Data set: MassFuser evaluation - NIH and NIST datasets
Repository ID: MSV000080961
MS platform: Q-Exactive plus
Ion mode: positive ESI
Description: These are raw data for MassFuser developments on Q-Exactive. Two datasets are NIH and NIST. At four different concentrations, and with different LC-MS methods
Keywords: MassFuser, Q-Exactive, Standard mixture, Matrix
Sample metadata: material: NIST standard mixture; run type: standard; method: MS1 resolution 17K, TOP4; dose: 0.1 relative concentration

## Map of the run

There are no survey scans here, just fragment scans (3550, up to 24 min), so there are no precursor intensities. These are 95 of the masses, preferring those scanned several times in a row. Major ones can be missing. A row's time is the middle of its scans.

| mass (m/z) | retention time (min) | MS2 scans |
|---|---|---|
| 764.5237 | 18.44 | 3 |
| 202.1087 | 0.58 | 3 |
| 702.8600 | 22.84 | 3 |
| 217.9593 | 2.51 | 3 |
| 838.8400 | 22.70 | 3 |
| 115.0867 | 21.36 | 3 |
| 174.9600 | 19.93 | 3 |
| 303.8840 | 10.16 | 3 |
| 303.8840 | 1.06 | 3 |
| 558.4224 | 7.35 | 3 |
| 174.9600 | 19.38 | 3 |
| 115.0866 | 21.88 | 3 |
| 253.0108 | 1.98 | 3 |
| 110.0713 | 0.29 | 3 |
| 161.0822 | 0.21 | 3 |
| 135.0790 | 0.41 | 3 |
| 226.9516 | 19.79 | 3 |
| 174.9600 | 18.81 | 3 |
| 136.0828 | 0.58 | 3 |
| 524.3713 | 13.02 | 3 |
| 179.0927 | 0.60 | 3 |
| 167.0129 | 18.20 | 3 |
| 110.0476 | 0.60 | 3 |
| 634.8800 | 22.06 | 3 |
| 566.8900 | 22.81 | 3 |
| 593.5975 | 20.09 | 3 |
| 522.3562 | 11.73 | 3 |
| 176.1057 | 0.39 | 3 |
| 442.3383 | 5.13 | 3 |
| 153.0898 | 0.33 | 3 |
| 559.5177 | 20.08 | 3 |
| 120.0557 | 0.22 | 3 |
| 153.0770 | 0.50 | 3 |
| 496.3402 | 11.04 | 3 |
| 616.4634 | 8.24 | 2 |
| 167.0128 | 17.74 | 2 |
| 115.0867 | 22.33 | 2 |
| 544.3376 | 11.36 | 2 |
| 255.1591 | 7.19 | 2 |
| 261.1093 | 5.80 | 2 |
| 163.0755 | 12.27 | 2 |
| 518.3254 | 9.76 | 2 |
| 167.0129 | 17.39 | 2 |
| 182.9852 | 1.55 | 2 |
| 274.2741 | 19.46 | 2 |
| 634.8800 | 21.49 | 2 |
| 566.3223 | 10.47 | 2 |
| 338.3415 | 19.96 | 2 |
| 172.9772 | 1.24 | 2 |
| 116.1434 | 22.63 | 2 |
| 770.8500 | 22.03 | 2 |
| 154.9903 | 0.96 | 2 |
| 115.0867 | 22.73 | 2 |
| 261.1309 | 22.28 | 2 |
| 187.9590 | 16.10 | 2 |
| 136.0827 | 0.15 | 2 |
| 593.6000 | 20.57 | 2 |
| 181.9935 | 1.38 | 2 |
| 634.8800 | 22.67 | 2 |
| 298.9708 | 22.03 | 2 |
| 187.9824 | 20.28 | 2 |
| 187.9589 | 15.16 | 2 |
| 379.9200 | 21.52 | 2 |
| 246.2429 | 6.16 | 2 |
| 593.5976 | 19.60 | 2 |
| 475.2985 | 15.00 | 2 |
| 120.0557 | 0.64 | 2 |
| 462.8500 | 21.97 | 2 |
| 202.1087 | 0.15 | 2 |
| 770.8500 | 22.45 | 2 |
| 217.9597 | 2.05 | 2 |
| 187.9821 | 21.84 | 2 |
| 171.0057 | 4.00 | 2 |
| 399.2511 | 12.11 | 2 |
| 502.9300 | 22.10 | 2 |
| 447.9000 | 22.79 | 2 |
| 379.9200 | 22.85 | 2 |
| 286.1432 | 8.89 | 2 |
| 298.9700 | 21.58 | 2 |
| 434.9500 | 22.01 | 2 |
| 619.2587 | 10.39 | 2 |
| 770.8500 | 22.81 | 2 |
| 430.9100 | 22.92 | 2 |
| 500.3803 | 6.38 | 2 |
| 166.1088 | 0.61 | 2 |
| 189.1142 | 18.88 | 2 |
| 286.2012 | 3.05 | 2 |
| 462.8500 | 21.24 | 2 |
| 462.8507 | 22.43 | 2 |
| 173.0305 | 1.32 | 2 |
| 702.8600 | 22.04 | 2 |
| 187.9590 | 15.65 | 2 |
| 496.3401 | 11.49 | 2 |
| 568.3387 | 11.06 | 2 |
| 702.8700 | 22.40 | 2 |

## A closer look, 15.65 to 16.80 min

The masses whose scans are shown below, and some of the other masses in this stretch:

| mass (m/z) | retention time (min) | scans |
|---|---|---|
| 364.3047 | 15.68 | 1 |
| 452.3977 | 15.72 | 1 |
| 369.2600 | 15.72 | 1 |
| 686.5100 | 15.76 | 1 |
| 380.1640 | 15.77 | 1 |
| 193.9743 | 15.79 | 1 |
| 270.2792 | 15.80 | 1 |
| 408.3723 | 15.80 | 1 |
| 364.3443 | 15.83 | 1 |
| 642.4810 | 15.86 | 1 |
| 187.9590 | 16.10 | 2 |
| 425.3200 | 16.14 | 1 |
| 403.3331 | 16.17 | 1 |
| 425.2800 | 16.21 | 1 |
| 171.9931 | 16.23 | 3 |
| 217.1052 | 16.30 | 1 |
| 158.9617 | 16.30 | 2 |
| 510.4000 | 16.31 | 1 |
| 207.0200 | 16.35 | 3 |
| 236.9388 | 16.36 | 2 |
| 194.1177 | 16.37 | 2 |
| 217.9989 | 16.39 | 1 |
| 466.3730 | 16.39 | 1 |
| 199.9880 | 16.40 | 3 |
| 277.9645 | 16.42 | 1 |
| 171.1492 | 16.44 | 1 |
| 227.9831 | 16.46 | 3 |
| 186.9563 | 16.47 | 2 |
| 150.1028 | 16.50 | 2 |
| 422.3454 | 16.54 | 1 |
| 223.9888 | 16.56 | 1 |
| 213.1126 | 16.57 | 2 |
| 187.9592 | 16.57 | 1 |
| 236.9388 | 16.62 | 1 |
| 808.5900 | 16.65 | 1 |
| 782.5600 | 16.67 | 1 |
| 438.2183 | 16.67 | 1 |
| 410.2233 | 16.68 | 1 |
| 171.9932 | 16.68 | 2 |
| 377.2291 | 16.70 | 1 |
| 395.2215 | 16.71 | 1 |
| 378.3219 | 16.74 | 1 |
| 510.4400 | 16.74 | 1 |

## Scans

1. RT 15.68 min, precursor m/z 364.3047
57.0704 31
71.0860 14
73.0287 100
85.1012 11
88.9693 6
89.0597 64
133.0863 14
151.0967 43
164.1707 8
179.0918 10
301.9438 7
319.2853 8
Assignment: Likely 2-[2-(2-dodecoxyethoxy)ethoxy]ethyl formate, CCCCCCCCCCCCOCCOCCOCCOC=O or a close isomer (C19H38O5, [M+NH4]+). Estimated probability 0.72.

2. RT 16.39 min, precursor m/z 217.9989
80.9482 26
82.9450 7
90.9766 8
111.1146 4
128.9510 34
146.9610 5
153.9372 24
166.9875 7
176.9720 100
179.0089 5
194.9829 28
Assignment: Reads as inorganic or metal-containing ion. Estimated probability 0.80.

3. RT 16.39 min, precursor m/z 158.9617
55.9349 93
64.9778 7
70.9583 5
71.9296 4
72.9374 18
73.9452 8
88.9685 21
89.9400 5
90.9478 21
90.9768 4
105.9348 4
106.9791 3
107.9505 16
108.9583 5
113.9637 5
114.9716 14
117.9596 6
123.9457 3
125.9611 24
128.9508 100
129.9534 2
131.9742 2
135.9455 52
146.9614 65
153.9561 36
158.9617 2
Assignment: Reads as salt cluster ion. Estimated probability 0.80.

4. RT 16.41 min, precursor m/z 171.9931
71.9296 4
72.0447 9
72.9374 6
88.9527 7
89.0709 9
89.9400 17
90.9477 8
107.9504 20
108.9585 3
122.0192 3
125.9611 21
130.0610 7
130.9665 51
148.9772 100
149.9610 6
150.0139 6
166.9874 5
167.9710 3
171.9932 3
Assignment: Reads as inorganic or metal-containing ion. Estimated probability 0.80.

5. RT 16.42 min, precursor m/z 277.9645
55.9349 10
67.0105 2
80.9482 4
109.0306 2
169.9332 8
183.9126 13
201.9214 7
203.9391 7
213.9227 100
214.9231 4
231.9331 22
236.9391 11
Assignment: Reads as inorganic or metal-containing ion. Estimated probability 0.80.

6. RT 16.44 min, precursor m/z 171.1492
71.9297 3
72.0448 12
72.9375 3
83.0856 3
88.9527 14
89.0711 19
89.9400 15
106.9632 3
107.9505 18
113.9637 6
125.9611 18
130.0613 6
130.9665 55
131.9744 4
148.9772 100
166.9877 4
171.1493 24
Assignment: Best ion formula, uncertain: C9H19N2O+. Much of the strong signal is not assigned to this ion.

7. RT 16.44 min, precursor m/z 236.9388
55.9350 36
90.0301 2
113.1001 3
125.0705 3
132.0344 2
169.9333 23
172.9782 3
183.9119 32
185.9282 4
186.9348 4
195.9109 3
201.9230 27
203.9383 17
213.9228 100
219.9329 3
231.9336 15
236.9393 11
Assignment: Reads as inorganic or metal-containing ion. Estimated probability 0.80.

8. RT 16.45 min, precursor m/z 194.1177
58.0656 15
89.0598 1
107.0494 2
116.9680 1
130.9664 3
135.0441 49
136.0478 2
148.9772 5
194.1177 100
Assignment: Neutral losses: C3H9N to 135.0441. Tentatively (4-carboxyphenyl)methyl-trimethylazanium, C[N+](C)(C)Cc1ccc(C(=O)O)cc1 (C11H16NO2, [M]+). Estimated probability 0.57.
Candidates for C11H16NO2 [M]+, with the chance of each: 0.57 (4-carboxyphenyl)methyl-trimethylazanium, C[N+](C)(C)Cc1ccc(C(=O)O)cc1 | 0.06 (3-carboxyphenyl)methyl-trimethylazanium, C[N+](C)(C)Cc1cccc(C(=O)O)c1 | 0.37 none of these

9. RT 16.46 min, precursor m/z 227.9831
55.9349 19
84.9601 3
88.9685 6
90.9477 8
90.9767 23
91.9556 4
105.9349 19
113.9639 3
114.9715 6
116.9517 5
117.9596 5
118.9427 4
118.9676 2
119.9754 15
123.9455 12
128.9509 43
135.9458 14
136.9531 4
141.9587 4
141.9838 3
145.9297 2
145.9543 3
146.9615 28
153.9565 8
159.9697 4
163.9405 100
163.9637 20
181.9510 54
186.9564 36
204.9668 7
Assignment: Reads as inorganic or metal-containing ion. Estimated probability 0.80.

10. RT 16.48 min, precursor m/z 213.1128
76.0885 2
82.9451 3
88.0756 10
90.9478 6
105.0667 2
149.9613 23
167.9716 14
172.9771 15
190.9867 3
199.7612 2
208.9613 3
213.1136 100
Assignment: Reads as inorganic or metal-containing ion. Estimated probability 0.80.

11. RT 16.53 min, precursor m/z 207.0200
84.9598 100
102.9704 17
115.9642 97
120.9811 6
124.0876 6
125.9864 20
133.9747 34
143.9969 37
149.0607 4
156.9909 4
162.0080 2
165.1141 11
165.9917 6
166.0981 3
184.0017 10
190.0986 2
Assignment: Reads as inorganic or metal-containing ion. Estimated probability 0.80.

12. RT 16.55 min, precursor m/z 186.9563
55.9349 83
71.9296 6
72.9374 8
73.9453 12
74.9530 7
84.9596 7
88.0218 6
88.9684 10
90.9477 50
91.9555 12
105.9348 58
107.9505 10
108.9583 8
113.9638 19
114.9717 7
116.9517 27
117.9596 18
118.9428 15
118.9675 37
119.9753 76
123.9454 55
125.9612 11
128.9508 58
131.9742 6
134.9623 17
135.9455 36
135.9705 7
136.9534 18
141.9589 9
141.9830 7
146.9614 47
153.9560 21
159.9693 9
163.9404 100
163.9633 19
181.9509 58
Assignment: Reads as inorganic or metal-containing ion. Estimated probability 0.80.

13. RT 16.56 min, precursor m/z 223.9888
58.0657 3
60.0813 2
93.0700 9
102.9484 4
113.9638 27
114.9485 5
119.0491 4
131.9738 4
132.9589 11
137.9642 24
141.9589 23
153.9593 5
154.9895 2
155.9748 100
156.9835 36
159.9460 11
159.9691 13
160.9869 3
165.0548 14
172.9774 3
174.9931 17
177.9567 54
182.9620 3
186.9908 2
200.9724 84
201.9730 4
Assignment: Reads as inorganic or metal-containing ion. Estimated probability 0.80.

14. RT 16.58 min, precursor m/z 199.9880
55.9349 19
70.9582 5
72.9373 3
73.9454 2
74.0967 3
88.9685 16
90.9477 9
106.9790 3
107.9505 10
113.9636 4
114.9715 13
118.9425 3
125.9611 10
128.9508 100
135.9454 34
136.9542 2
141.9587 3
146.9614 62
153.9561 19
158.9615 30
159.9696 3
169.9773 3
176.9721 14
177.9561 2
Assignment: Reads as inorganic or metal-containing ion. Estimated probability 0.80.

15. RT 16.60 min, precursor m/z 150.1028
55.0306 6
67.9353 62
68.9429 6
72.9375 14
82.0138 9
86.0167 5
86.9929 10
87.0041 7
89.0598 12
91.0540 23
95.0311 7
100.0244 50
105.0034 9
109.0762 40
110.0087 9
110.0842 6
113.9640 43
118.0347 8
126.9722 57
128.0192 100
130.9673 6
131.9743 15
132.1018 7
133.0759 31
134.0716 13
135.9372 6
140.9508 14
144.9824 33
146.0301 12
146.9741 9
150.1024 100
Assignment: Neutral losses: NH3 to 133.0759. Best ion formula, uncertain: C8H12N3+. Much of the strong signal is not assigned to this ion.

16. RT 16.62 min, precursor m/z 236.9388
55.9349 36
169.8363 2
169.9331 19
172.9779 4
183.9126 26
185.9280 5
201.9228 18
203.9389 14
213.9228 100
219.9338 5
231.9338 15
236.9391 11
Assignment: Reads as inorganic or metal-containing ion. Estimated probability 0.80.

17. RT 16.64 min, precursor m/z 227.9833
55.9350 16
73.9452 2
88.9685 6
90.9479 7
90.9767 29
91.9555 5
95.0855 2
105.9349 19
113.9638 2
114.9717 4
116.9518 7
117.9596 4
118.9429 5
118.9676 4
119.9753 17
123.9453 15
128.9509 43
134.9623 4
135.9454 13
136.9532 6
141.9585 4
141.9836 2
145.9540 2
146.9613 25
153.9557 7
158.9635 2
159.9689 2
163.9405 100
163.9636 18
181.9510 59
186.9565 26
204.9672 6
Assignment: Reads as inorganic or metal-containing ion. Estimated probability 0.80.

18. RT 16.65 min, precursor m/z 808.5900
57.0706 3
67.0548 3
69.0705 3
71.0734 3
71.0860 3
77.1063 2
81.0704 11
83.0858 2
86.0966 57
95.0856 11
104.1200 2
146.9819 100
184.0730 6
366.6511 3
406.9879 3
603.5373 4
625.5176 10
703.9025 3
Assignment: Formula: undetermined. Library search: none.

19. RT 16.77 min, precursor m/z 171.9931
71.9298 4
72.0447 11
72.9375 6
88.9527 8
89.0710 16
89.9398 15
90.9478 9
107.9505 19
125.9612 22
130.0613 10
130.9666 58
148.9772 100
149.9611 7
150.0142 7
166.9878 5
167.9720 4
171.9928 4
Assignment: Reads as inorganic or metal-containing ion. Estimated probability 0.80.

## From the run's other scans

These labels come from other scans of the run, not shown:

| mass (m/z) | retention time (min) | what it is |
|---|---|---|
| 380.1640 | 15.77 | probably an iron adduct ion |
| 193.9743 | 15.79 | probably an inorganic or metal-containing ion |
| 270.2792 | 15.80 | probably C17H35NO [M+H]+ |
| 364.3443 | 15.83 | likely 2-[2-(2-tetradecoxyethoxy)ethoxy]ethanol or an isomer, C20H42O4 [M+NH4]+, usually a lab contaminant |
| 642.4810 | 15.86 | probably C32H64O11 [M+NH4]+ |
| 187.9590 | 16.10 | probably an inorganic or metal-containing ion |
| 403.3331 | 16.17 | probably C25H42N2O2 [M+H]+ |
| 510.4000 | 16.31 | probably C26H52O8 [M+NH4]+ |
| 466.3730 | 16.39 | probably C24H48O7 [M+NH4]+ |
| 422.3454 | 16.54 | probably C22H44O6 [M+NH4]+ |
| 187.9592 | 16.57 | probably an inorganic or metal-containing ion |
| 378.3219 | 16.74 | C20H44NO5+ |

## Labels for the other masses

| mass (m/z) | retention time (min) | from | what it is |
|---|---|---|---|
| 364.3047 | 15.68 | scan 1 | likely 2-[2-(2-dodecoxyethoxy)ethoxy]ethyl formate or an isomer, C19H38O5 [M+NH4]+, usually a lab contaminant |
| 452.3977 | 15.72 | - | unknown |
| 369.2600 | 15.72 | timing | probably [M+Na]+ of the molecule that gives 364.3047 (likely 2-[2-(2-dodecoxyethoxy)ethoxy]ethyl formate or an isomer), usually a lab contaminant |
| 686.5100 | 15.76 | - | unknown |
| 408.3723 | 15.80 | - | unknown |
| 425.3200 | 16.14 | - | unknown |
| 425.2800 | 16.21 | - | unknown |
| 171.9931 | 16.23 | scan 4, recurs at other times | probably an inorganic or metal-containing ion (perhaps background, or a peak's tail) |
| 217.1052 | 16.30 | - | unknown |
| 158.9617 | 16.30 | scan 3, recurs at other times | probably a salt cluster ion (perhaps background, or a peak's tail) |
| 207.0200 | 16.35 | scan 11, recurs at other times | probably an inorganic or metal-containing ion (perhaps background, or a peak's tail) |
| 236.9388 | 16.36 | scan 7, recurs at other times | probably an inorganic or metal-containing ion (perhaps background, or a peak's tail) |
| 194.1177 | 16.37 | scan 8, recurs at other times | tentatively (4-carboxyphenyl)methyl-trimethylazanium, C11H16NO2 [M]+, usually a lab contaminant (perhaps background, or a peak's tail) |
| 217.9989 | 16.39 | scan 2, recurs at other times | probably an inorganic or metal-containing ion (perhaps background, or a peak's tail) |
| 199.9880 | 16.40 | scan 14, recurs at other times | probably an inorganic or metal-containing ion (perhaps background, or a peak's tail) |
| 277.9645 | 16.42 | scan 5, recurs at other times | probably an inorganic or metal-containing ion (perhaps background, or a peak's tail) |
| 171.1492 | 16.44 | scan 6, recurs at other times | tentatively C9H19N2O+ (the spectrum may be mixed) (perhaps background, or a peak's tail) |
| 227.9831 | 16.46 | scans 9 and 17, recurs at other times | probably an inorganic or metal-containing ion (perhaps background, or a peak's tail) |
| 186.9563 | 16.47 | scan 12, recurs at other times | probably an inorganic or metal-containing ion (perhaps background, or a peak's tail) |
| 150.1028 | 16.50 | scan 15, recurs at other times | tentatively C8H12N3+ (the spectrum may be mixed) (perhaps background, or a peak's tail) |
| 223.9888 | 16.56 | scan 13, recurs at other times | probably an inorganic or metal-containing ion (perhaps background, or a peak's tail) |
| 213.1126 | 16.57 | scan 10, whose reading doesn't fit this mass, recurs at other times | unknown (perhaps background, or a peak's tail) |
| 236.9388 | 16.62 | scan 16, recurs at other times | probably an inorganic or metal-containing ion (perhaps background, or a peak's tail) |
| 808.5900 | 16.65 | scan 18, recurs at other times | unknown (perhaps background, or a peak's tail) |
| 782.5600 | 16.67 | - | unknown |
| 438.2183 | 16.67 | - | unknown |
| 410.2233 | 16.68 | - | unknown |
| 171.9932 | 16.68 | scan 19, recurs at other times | probably an inorganic or metal-containing ion (perhaps background, or a peak's tail) |
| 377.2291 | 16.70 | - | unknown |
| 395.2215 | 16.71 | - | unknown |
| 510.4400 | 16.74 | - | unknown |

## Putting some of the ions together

- At 15.68 min, 2 masses probably come from one molecule, likely 2-[2-(2-dodecoxyethoxy)ethoxy]ethyl formate or an isomer (C19H38O5), usually a lab contaminant: 364.3047 [M+NH4]+ and 369.2600 [M+Na]+.